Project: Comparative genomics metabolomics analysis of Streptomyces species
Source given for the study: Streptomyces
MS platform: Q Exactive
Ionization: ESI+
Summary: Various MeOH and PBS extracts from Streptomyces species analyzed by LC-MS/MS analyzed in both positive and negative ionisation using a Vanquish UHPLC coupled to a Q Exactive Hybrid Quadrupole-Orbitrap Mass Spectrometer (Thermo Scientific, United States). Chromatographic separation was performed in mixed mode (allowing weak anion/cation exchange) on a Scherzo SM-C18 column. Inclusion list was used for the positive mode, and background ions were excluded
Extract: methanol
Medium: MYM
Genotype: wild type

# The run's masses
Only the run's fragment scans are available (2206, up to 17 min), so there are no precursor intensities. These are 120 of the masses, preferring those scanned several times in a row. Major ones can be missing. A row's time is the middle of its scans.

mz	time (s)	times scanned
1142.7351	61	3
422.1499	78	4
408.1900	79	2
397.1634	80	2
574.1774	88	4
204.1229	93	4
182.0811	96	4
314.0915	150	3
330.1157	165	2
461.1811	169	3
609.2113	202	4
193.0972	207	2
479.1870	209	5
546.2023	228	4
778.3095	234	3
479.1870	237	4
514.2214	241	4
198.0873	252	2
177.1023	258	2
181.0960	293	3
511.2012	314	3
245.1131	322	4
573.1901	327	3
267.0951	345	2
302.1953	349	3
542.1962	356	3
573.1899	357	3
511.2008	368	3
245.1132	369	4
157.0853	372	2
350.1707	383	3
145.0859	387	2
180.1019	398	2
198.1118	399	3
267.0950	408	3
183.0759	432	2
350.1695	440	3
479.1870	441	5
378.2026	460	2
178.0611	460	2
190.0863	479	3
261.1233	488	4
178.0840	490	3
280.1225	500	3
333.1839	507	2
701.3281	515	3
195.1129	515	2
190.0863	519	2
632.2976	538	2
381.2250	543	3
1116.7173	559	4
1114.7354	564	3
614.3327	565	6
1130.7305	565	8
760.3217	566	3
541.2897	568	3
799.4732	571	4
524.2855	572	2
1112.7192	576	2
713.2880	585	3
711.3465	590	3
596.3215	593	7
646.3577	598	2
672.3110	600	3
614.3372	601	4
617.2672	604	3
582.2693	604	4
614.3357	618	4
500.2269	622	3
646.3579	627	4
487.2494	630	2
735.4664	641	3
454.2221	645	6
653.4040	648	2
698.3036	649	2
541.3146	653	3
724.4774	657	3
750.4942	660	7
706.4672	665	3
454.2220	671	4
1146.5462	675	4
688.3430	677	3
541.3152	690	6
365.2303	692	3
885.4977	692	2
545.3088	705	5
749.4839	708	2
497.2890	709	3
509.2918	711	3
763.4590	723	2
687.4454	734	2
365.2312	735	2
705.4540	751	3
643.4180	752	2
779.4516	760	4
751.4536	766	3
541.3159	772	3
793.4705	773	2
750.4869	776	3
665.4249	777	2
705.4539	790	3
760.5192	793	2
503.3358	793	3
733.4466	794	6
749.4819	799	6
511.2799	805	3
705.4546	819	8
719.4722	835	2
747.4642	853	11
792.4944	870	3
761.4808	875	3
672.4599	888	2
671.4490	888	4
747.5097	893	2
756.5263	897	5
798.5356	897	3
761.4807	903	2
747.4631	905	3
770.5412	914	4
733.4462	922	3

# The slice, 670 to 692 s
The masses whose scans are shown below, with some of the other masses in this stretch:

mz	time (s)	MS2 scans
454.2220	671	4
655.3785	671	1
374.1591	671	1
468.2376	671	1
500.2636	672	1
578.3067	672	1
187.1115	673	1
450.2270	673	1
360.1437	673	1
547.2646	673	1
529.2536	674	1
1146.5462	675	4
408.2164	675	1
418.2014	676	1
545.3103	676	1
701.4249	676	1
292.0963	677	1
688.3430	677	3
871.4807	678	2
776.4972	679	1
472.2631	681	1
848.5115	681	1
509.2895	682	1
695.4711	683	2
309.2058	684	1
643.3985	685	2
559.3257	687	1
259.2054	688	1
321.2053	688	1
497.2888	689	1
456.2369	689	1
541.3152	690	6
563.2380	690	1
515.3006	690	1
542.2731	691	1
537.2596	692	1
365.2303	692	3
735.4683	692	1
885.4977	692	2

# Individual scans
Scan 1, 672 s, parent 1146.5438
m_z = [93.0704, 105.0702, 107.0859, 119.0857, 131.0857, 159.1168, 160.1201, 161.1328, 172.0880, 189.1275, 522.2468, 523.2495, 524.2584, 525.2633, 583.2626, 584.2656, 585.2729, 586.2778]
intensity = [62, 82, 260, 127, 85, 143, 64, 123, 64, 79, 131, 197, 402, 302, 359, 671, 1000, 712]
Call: Small ions: 161.1328 C12H17+, 159.1168 C12H15+, 131.0857 C10H11+, 119.0857 C9H11+, 107.0859 C8H11+, 105.0702 C8H9+, 93.0704 C7H9+. Formula: undetermined. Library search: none.

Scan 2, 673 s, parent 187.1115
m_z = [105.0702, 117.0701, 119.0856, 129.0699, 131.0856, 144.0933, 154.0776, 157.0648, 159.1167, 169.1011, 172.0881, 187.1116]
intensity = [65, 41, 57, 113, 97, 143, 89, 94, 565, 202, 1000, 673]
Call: Composition C13H15O+; not identified further.
Peak assignments:
- 187.1116 C13H15O+ precursor
- 172.0881 C12H12O+•
- 169.1011 C13H13+
- 159.1167 C12H15+
- 157.0648 C11H9O+
- 144.0933 C11H12+•
- 131.0856 C10H11+
- 129.0699 C10H9+
- 119.0856 C9H11+
- 117.0701 C9H9+
- 105.0702 C8H9+

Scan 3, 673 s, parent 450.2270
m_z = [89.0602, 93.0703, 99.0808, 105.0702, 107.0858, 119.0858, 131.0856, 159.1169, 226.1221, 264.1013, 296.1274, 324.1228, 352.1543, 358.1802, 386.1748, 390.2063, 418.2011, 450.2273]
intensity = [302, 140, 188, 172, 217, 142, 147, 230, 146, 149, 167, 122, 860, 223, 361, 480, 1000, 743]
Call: Tentative composition C27H32NO5+.
Peak assignments:
- 450.2273 C27H32NO5+ precursor
- 418.2011 C26H28NO4+
- 390.2063 C25H28NO3+
- 386.1748 C25H24NO3+
- 358.1802 C24H24NO2+
- 352.1543 C21H22NO4+
- 324.1228 C19H18NO4+
- 296.1274 C18H18NO3+
- 264.1013 C17H14NO2+
- 226.1221 C15H16NO+
- 159.1169 C12H15+
- 131.0856 C10H11+
- 119.0858 C9H11+
- 107.0858 C8H11+
- 105.0702 C8H9+
- 99.0808 C6H11O+
- 93.0703 C7H9+

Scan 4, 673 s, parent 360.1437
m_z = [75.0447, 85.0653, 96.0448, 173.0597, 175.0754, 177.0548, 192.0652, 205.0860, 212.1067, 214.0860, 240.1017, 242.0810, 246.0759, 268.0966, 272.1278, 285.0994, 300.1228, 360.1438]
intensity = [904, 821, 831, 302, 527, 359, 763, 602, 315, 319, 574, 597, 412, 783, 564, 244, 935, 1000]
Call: Composition C19H22NO6+; not identified further.
Peak assignments:
- 360.1438 C19H22NO6+ precursor
- 300.1228 C17H18NO4+
- 285.0994 C16H15NO4+•
- 272.1278 C16H18NO3+
- 268.0966 C16H14NO3+
- 246.0759 C13H12NO4+
- 242.0810 C14H12NO3+
- 240.1017 C15H14NO2+
- 214.0860 C13H12NO2+
- 212.1067 C14H14NO+
- 205.0860 C12H13O3+
- 192.0652 C10H10NO3+
- 177.0548 C10H9O3+
- 175.0754 C11H11O2+
- 173.0597 C11H9O2+
- 96.0448 C5H6NO+
- 85.0653 C5H9O+
- 75.0447 C3H7O2+

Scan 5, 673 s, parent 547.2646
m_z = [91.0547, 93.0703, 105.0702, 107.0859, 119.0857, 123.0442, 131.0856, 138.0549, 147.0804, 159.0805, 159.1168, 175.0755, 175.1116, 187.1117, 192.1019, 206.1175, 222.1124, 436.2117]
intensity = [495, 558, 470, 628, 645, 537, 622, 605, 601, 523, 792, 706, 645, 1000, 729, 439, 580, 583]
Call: Tentative composition C28H39N2O9+. Another ion of the same compound would help confirm this.
Peak assignments:
- 436.2117 C26H30NO5+
- 222.1124 C12H16NO3+
- 206.1175 C12H16NO2+
- 192.1019 C11H14NO2+
- 187.1117 C13H15O+
- 175.1116 C12H15O+
- 175.0755 C11H11O2+
- 159.1168 C12H15+
- 159.0805 C11H11O+
- 147.0804 C10H11O+
- 138.0549 C7H8NO2+
- 131.0856 C10H11+
- 123.0442 C7H7O2+
- 119.0857 C9H11+
- 107.0859 C8H11+
- 105.0702 C8H9+
- 93.0703 C7H9+
- 91.0547 C7H7+

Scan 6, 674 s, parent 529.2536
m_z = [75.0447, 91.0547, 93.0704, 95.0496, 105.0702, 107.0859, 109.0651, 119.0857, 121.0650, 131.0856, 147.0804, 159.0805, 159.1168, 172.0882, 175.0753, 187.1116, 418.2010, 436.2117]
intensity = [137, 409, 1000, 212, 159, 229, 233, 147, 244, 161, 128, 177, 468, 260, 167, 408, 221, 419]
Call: Tentative composition C28H37N2O8+.
Peak assignments:
- 436.2117 C26H30NO5+
- 418.2010 C26H28NO4+
- 187.1116 C13H15O+
- 175.0753 C11H11O2+
- 172.0882 C12H12O+•
- 159.1168 C12H15+
- 159.0805 C11H11O+
- 147.0804 C10H11O+
- 131.0856 C10H11+
- 121.0650 C8H9O+
- 119.0857 C9H11+
- 109.0651 C7H9O+
- 107.0859 C8H11+
- 105.0702 C8H9+
- 95.0496 C6H7O+
- 93.0704 C7H9+
- 91.0547 C7H7+
- 75.0447 C3H7O2+

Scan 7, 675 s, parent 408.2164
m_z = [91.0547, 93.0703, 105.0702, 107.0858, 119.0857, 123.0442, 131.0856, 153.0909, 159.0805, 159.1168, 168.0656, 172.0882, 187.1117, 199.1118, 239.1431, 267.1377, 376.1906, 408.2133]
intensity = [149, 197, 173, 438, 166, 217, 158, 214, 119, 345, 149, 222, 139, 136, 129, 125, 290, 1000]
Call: Mass differences fit CH4O to 376.1906. Ranked ion formulas (unconfirmed): C25H30NO4+ 0.90; C17H34N3O6S+ 0.09. If C25H30NO4+: assigned ions: 376.1906 C24H26NO3+, 267.1377 C18H19O2+, 239.1431 C17H19O+, 199.1118 C14H15O+, 187.1117 C13H15O+, 168.0656 C8H10NO3+, 159.1168 C12H15+, 159.0805 C11H11O+, 153.0909 C9H13O2+, 131.0856 C10H11+, 123.0442 C7H7O2+, 119.0857 C9H11+, 107.0858 C8H11+, 105.0702 C8H9+, 93.0703 C7H9+, 91.0547 C7H7+. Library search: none.

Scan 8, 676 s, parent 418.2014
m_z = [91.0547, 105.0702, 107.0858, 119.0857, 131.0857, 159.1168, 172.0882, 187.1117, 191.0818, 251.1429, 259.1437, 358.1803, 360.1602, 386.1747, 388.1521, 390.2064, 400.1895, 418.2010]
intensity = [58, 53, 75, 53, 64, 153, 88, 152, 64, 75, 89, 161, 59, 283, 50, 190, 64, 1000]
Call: Tentative composition C26H28NO4+.
Peak assignments:
- 418.2010 C26H28NO4+ precursor
- 390.2064 C25H28NO3+
- 386.1747 C25H24NO3+
- 360.1602 C23H22NO3+
- 358.1803 C24H24NO2+
- 251.1429 C18H19O+
- 187.1117 C13H15O+
- 172.0882 C12H12O+•
- 159.1168 C12H15+
- 131.0857 C10H11+
- 119.0857 C9H11+
- 107.0858 C8H11+
- 105.0702 C8H9+
- 91.0547 C7H7+

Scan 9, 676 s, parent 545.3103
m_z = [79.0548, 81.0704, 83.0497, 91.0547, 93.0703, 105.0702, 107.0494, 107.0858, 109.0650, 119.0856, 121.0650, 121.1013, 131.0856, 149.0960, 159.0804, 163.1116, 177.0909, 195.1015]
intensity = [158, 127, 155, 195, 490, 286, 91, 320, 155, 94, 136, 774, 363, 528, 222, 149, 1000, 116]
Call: Tentative composition C31H45O8+.
Peak assignments:
- 195.1015 C11H15O3+
- 177.0909 C11H13O2+
- 163.1116 C11H15O+
- 159.0804 C11H11O+
- 149.0960 C10H13O+
- 131.0856 C10H11+
- 121.1013 C9H13+
- 121.0650 C8H9O+
- 119.0856 C9H11+
- 109.0650 C7H9O+
- 107.0858 C8H11+
- 107.0494 C7H7O+
- 105.0702 C8H9+
- 93.0703 C7H9+
- 91.0547 C7H7+
- 83.0497 C5H7O+
- 81.0704 C6H9+
- 79.0548 C6H7+

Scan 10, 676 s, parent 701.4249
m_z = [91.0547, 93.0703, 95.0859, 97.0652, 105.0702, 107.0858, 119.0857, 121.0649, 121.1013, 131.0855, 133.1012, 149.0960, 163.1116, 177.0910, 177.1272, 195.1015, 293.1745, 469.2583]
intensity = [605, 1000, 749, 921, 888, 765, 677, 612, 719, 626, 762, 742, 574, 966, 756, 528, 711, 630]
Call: Likely formula C40H60O10 ([M+H]+, ion C40H61O10+).
Peak assignments:
- 469.2583 C28H37O6+
- 293.1745 C17H25O4+
- 195.1015 C11H15O3+
- 177.1272 C12H17O+
- 177.0910 C11H13O2+
- 163.1116 C11H15O+
- 149.0960 C10H13O+
- 133.1012 C10H13+
- 131.0855 C10H11+
- 121.1013 C9H13+
- 121.0649 C8H9O+
- 119.0857 C9H11+
- 107.0858 C8H11+
- 105.0702 C8H9+
- 97.0652 C6H9O+
- 95.0859 C7H11+
- 93.0703 C7H9+
- 91.0547 C7H7+
Chance of each structure for C40H60O10 [M+H]+:
- Efomycin K, CC(O)C(C)C=CC(=O)C(C)C(O)C(C)C1OC(=O)C=CC=CC(C)C(C(C)C(O)C(C)C(=O)C=CC(C)C(C)O)OC(=O)C=CC=CC1C: 0.26
- C=C(CCCC)C(O)C(C)=CC=CC1OC(=O)CC2OC(CC2C)C(O)C(O)C(=C)C=C(C)C(C)C(O)CC(=O)C(C)CC(=O)C2CCC1O2 (in silico): 0.03
- something else: 0.71

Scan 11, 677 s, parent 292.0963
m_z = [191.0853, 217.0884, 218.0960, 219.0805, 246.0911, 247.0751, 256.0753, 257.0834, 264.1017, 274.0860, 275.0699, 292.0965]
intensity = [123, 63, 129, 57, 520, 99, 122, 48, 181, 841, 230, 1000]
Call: Likely formula C18H13NO3 ([M+H]+, ion C18H14NO3+).
Peak assignments:
- 292.0965 C18H14NO3+ precursor
- 275.0699 C18H11O3+
- 274.0860 C18H12NO2+
- 264.1017 C17H14NO2+
- 256.0753 C18H10NO+
- 247.0751 C17H11O2+
- 246.0911 C17H12NO+
- 219.0805 C16H11O+
- 218.0960 C16H12N+
- 191.0853 C15H11+

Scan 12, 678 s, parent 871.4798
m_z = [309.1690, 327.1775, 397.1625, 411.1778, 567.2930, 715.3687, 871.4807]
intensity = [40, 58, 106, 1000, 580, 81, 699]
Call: Likely formula C46H72O14 ([M+Na]+, ion C46H72NaO14+). Class: Macrolides and analogues.
Peak assignments:
- 871.4807 C46H72NaO14+ precursor
- 567.2930 C31H44NaO8+
- 411.1778 C22H28NaO6+
- 397.1625 C21H26NaO6+
- 327.1775 C15H28NaO6+
- 309.1690 C17H25O5+
Chance of each structure for C46H72O14 [M+Na]+:
- CC(O)C(C)C=CC(=O)C(C)C(O)C(C)C1OC(=O)C=CC=CC(C)C(C(C)C(O)C(C)C2(O)CC(OC3CC(O)C(O)C(C)O3)C(C)C(C)O2)OC(=O)C=CC=CC1C (in silico): 0.11
- something else: 0.89

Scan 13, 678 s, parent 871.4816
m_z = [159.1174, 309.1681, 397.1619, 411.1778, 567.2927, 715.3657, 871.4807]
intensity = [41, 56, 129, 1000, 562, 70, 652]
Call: Likely formula C46H72O14 ([M+Na]+, ion C46H72NaO14+).
Peak assignments:
- 871.4807 C46H72NaO14+ precursor
- 715.3657 C37H56NaO12+
- 567.2927 C31H44NaO8+
- 411.1778 C22H28NaO6+
- 397.1619 C21H26NaO6+
- 309.1681 C15H26NaO5+
- 159.1174 C12H15+
Chance of each structure for C46H72O14 [M+Na]+:
- CC(O)C(C)C=CC(=O)C(C)C(O)C(C)C1OC(=O)C=CC=CC(C)C(C(C)C(O)C(C)C2(O)CC(OC3CC(O)C(O)C(C)O3)C(C)C(C)O2)OC(=O)C=CC=CC1C (in silico): 0.11
- something else: 0.89

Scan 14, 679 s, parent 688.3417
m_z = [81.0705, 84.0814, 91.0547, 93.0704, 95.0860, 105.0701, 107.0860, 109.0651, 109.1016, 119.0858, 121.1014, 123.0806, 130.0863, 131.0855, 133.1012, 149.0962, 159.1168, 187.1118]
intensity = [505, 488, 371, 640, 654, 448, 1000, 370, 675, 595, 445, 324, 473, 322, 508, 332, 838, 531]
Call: Small ions: 159.1168 C12H15+, 149.0962 C10H13O+, 133.1012 C10H13+, 131.0855 C10H11+, 130.0863 C6H12NO2+, 123.0806 C8H11O+, 121.1014 C9H13+, 119.0858 C9H11+, 109.1016 C8H13+, 109.0651 C7H9O+, 107.0860 C8H11+, 105.0701 C8H9+, 95.0860 C7H11+, 93.0704 C7H9+, 91.0547 C7H7+, 84.0814 C5H10N+, 81.0705 C6H9+. Ranked ion formulas (unconfirmed): C47H46NO4+ 0.10. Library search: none.

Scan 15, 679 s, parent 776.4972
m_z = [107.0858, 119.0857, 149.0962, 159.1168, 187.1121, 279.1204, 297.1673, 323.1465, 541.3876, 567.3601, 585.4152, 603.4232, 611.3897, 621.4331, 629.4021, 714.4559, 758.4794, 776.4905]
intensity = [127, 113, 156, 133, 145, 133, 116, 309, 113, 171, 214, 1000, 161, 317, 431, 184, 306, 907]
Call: Small ions: 159.1168 C12H15+, 149.0962 C10H13O+, 119.0857 C9H11+, 107.0858 C8H11+. Formula: undetermined. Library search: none.

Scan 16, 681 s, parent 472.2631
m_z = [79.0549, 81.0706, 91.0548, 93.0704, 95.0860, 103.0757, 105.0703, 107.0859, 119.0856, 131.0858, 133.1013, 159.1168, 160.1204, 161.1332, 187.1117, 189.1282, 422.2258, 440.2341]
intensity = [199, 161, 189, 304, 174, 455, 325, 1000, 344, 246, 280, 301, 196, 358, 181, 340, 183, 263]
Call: Small ions: 161.1332 C12H17+, 159.1168 C12H15+, 133.1013 C10H13+, 131.0858 C10H11+, 119.0856 C9H11+, 107.0859 C8H11+, 105.0703 C8H9+, 103.0757 C5H11O2+, 95.0860 C7H11+, 93.0704 C7H9+, 91.0548 C7H7+, 79.0549 C6H7+. Ranked ion formulas (unconfirmed): C26H38N3O3S+ 0.19. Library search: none.

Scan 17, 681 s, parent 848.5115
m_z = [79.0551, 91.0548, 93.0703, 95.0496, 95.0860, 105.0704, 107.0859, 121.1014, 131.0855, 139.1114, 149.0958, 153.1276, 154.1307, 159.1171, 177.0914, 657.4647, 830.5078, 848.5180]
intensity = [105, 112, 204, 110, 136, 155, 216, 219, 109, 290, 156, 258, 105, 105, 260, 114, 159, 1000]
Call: Small ions: 159.1171 C12H15+, 153.1276 C10H17O+, 149.0958 C10H13O+, 131.0855 C10H11+, 121.1014 C9H13+, 107.0859 C8H11+, 105.0704 C8H9+, 95.0860 C7H11+, 95.0496 C6H7O+, 93.0703 C7H9+, 91.0548 C7H7+. Formula: undetermined. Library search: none.

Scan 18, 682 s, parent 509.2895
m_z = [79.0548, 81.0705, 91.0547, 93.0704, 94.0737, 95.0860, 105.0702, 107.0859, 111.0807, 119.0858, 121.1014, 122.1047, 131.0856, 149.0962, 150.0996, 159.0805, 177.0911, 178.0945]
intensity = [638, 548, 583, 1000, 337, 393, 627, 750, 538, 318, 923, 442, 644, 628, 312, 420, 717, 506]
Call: Small ions: 149.0962 C10H13O+, 131.0856 C10H11+, 121.1014 C9H13+, 119.0858 C9H11+, 111.0807 C7H11O+, 107.0859 C8H11+, 105.0702 C8H9+, 95.0860 C7H11+, 93.0704 C7H9+, 91.0547 C7H7+, 81.0705 C6H9+, 79.0548 C6H7+. Formula: undetermined. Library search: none.

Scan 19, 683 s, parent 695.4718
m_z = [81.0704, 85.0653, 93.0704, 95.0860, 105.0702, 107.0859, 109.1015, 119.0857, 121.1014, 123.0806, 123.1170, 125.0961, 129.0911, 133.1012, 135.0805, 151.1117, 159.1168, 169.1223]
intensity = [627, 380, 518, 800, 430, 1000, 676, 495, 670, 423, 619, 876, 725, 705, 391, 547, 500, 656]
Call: Tentative composition C39H67O10+.
Peak assignments:
- 169.1223 C10H17O2+
- 159.1168 C12H15+
- 151.1117 C10H15O+
- 135.0805 C9H11O+
- 133.1012 C10H13+
- 129.0911 C7H13O2+
- 125.0961 C8H13O+
- 123.1170 C9H15+
- 123.0806 C8H11O+
- 121.1014 C9H13+
- 119.0857 C9H11+
- 109.1015 C8H13+
- 107.0859 C8H11+
- 105.0702 C8H9+
- 95.0860 C7H11+
- 93.0704 C7H9+
- 85.0653 C5H9O+
- 81.0704 C6H9+
Chance of each structure for C39H66O10 [M+H]+:
- CC1CC(C)C(O)(CO)OC1C1CC(C)C(C2(C)CCC(C3(C)CC(C)C4(OC(CC5CCC(C)C(C(C)C(=O)O)O5)CCC4C)O3)O2)O1: 0.04
- COC1CC(CC2CCC(C)C(C(C)C(=O)O)O2)OC2(OC(C)(C3CCC(C)(C4OC(C5OC(O)C(C)CC5C)CC4C)O3)CC2C)C1C: 0.04
- CC(=CC(C)C(=O)O)CCC(O)CC1CC(O)C(C)C2(O1)OC(C)(C1CCC(C)(C3OC(C4OC(CO)C(C)CC4C)CC3C)O1)CC2C: 0.04
- something else: 0.88

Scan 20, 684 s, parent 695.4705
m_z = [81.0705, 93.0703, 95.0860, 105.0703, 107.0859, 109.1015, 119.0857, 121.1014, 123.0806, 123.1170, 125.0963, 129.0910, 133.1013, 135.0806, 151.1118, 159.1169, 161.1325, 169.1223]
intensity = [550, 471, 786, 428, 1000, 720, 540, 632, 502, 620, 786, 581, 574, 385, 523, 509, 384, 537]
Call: Tentative composition C39H67O10+.
Peak assignments:
- 169.1223 C10H17O2+
- 161.1325 C12H17+
- 159.1169 C12H15+
- 151.1118 C10H15O+
- 135.0806 C9H11O+
- 133.1013 C10H13+
- 129.0910 C7H13O2+
- 125.0963 C8H13O+
- 123.1170 C9H15+
- 123.0806 C8H11O+
- 121.1014 C9H13+
- 119.0857 C9H11+
- 109.1015 C8H13+
- 107.0859 C8H11+
- 105.0703 C8H9+
- 95.0860 C7H11+
- 93.0703 C7H9+
- 81.0705 C6H9+
Chance of each structure for C39H66O10 [M+H]+:
- CC1CC(C)C(O)(CO)OC1C1CC(C)C(C2(C)CCC(C3(C)CC(C)C4(OC(CC5CCC(C)C(C(C)C(=O)O)O5)CCC4C)O3)O2)O1: 0.04
- COC1CC(CC2CCC(C)C(C(C)C(=O)O)O2)OC2(OC(C)(C3CCC(C)(C4OC(C5OC(O)C(C)CC5C)CC4C)O3)CC2C)C1C: 0.04
- CC(=CC(C)C(=O)O)CCC(O)CC1CC(O)C(C)C2(O1)OC(C)(C1CCC(C)(C3OC(C4OC(CO)C(C)CC4C)CC3C)O1)CC2C: 0.04
- something else: 0.88

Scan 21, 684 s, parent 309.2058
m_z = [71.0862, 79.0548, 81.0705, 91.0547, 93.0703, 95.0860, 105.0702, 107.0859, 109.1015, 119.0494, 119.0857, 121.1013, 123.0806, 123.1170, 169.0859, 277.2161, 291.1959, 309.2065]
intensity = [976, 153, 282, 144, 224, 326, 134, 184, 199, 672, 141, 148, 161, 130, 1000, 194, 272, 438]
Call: Composition C18H29O4+; not identified further. A better scan would help confirm this.
Peak assignments:
- 309.2065 C18H29O4+ precursor
- 291.1959 C18H27O3+
- 169.0859 C9H13O3+
- 123.1170 C9H15+
- 123.0806 C8H11O+
- 121.1013 C9H13+
- 119.0857 C9H11+
- 119.0494 C8H7O+
- 109.1015 C8H13+
- 107.0859 C8H11+
- 105.0702 C8H9+
- 95.0860 C7H11+
- 93.0703 C7H9+
- 91.0547 C7H7+
- 81.0705 C6H9+
- 79.0548 C6H7+
- 71.0862 C5H11+

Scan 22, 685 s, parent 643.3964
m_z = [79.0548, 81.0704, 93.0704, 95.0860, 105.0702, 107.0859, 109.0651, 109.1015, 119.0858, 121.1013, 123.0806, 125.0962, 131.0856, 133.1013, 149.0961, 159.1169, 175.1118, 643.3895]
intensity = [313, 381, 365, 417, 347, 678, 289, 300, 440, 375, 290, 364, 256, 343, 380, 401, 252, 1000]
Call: Small ions: 159.1169 C12H15+, 149.0961 C10H13O+, 133.1013 C10H13+, 131.0856 C10H11+, 125.0962 C8H13O+, 123.0806 C8H11O+, 121.1013 C9H13+, 119.0858 C9H11+, 109.1015 C8H13+, 109.0651 C7H9O+, 107.0859 C8H11+, 105.0702 C8H9+, 95.0860 C7H11+, 93.0704 C7H9+, 81.0704 C6H9+, 79.0548 C6H7+. Ranked ion formulas (unconfirmed): C34H60O9P+ 0.49. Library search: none.

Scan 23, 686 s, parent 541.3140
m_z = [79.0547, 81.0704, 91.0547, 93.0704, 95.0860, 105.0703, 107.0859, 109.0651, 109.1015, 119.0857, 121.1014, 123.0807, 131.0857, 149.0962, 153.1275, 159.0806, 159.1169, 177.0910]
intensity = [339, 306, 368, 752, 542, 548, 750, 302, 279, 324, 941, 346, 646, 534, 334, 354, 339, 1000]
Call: Tentative composition C32H45O7+.
Peak assignments:
- 177.0910 C11H13O2+
- 159.1169 C12H15+
- 159.0806 C11H11O+
- 153.1275 C10H17O+
- 149.0962 C10H13O+
- 131.0857 C10H11+
- 123.0807 C8H11O+
- 121.1014 C9H13+
- 119.0857 C9H11+
- 109.1015 C8H13+
- 109.0651 C7H9O+
- 107.0859 C8H11+
- 105.0703 C8H9+
- 95.0860 C7H11+
- 93.0704 C7H9+
- 91.0547 C7H7+
- 81.0704 C6H9+
- 79.0547 C6H7+

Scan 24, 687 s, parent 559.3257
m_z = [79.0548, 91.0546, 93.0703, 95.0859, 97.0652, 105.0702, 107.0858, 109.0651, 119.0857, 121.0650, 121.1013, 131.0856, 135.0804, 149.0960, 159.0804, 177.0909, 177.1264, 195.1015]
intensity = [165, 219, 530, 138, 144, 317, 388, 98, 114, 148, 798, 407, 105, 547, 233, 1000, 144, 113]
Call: Tentative composition C32H47O8+. Another ion of the same compound would help confirm this.
Peak assignments:
- 195.1015 C11H15O3+
- 177.0909 C11H13O2+
- 159.0804 C11H11O+
- 149.0960 C10H13O+
- 135.0804 C9H11O+
- 131.0856 C10H11+
- 121.1013 C9H13+
- 121.0650 C8H9O+
- 119.0857 C9H11+
- 109.0651 C7H9O+
- 107.0858 C8H11+
- 105.0702 C8H9+
- 97.0652 C6H9O+
- 95.0859 C7H11+
- 93.0703 C7H9+
- 91.0546 C7H7+
- 79.0548 C6H7+

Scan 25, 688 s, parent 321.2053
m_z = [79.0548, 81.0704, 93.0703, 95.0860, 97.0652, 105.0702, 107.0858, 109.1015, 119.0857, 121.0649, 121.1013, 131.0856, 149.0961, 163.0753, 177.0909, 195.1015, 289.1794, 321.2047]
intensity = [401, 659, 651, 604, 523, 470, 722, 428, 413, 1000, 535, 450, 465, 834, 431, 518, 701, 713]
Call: A weak lead: FA 18:5;O2 methyl ester, C19H28O4, [M+H]+.
Peak assignments:
- 321.2047 C19H29O4+ precursor
- 289.1794 C18H25O3+
- 195.1015 C11H15O3+
- 177.0909 C11H13O2+
- 163.0753 C10H11O2+
- 149.0961 C10H13O+
- 131.0856 C10H11+
- 121.1013 C9H13+
- 121.0649 C8H9O+
- 119.0857 C9H11+
- 109.1015 C8H13+
- 107.0858 C8H11+
- 105.0702 C8H9+
- 97.0652 C6H9O+
- 95.0860 C7H11+
- 93.0703 C7H9+
- 81.0704 C6H9+
- 79.0548 C6H7+

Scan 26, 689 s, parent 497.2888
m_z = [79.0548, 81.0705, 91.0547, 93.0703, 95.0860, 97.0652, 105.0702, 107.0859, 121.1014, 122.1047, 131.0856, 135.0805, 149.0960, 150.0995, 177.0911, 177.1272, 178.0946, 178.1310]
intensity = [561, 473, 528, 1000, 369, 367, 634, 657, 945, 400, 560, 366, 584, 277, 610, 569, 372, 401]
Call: Small ions: 149.0960 C10H13O+, 135.0805 C9H11O+, 131.0856 C10H11+, 121.1014 C9H13+, 107.0859 C8H11+, 105.0702 C8H9+, 97.0652 C6H9O+, 95.0860 C7H11+, 93.0703 C7H9+, 91.0547 C7H7+, 81.0705 C6H9+, 79.0548 C6H7+. Formula: undetermined. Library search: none.

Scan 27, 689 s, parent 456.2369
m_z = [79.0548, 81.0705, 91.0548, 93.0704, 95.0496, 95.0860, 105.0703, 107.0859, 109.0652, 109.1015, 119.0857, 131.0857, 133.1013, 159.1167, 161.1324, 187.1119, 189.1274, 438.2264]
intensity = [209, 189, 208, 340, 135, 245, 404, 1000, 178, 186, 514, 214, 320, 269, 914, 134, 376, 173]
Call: Mass differences fit H2O to 438.2264. Ranked ion formulas (unconfirmed): C26H34NO6+ 0.74; C19H39NO9P+ 0.19. If C26H34NO6+: assigned ions: 438.2264 C26H32NO5+, 189.1274 C13H17O+, 187.1119 C13H15O+, 161.1324 C12H17+, 159.1167 C12H15+, 133.1013 C10H13+, 131.0857 C10H11+, 119.0857 C9H11+, 109.1015 C8H13+, 109.0652 C7H9O+, 107.0859 C8H11+, 105.0703 C8H9+, 95.0860 C7H11+, 95.0496 C6H7O+, 93.0704 C7H9+, 91.0548 C7H7+, 81.0705 C6H9+, 79.0548 C6H7+. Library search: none. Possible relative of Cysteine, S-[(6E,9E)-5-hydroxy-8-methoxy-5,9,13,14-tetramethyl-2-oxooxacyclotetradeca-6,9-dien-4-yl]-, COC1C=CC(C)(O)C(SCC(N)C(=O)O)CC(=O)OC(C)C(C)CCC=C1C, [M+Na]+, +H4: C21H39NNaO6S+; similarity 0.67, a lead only.

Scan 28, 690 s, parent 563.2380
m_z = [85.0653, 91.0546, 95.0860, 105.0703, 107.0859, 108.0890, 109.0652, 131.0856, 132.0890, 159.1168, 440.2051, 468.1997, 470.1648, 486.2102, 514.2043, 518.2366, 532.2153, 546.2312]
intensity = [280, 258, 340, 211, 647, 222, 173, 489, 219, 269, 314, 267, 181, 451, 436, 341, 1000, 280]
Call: Small ions: 159.1168 C12H15+, 131.0856 C10H11+, 109.0652 C7H9O+, 107.0859 C8H11+, 105.0703 C8H9+, 95.0860 C7H11+, 91.0546 C7H7+, 85.0653 C5H9O+. Formula: undetermined. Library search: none.

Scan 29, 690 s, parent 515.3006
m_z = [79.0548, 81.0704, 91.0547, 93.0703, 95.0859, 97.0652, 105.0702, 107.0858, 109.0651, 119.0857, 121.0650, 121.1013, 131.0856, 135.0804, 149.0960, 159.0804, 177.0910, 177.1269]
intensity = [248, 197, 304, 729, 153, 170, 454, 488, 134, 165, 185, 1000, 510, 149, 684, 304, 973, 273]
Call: Composition C30H43O7+; not identified further.
Peak assignments:
- 177.1269 C12H17O+
- 177.0910 C11H13O2+
- 159.0804 C11H11O+
- 149.0960 C10H13O+
- 135.0804 C9H11O+
- 131.0856 C10H11+
- 121.1013 C9H13+
- 121.0650 C8H9O+
- 119.0857 C9H11+
- 109.0651 C7H9O+
- 107.0858 C8H11+
- 105.0702 C8H9+
- 97.0652 C6H9O+
- 95.0859 C7H11+
- 93.0703 C7H9+
- 91.0547 C7H7+
- 81.0704 C6H9+
- 79.0548 C6H7+

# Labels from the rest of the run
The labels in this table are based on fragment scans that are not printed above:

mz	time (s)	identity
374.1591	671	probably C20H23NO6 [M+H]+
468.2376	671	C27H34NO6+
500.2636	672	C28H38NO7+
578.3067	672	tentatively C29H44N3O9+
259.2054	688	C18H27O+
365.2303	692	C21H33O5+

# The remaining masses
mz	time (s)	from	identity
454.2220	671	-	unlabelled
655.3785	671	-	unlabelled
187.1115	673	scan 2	C13H15O+
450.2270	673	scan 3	tentatively C27H32NO5+
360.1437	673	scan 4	C19H22NO6+
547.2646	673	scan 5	tentatively C28H39N2O9+
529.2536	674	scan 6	tentatively C28H37N2O8+
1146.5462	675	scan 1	unlabelled
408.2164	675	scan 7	unlabelled
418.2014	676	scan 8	tentatively C26H28NO4+
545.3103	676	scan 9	tentatively C31H45O8+
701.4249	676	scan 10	probably C40H60O10 [M+H]+
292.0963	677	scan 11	probably C18H13NO3 [M+H]+
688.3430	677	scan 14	unlabelled
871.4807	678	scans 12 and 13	probably C46H72O14 [M+Na]+
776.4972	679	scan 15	unlabelled
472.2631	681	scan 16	unlabelled
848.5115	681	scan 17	unlabelled
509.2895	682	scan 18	unlabelled
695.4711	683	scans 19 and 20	tentatively C39H67O10+
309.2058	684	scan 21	probably C18H29O4+
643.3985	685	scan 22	unlabelled
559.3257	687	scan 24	tentatively C32H47O8+
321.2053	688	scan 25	tentatively FA 18:5;O2 methyl ester, C19H28O4 [M+H]+
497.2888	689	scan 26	unlabelled
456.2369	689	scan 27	unlabelled
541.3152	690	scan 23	tentatively C32H45O7+
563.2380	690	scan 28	unlabelled
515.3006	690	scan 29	C30H43O7+
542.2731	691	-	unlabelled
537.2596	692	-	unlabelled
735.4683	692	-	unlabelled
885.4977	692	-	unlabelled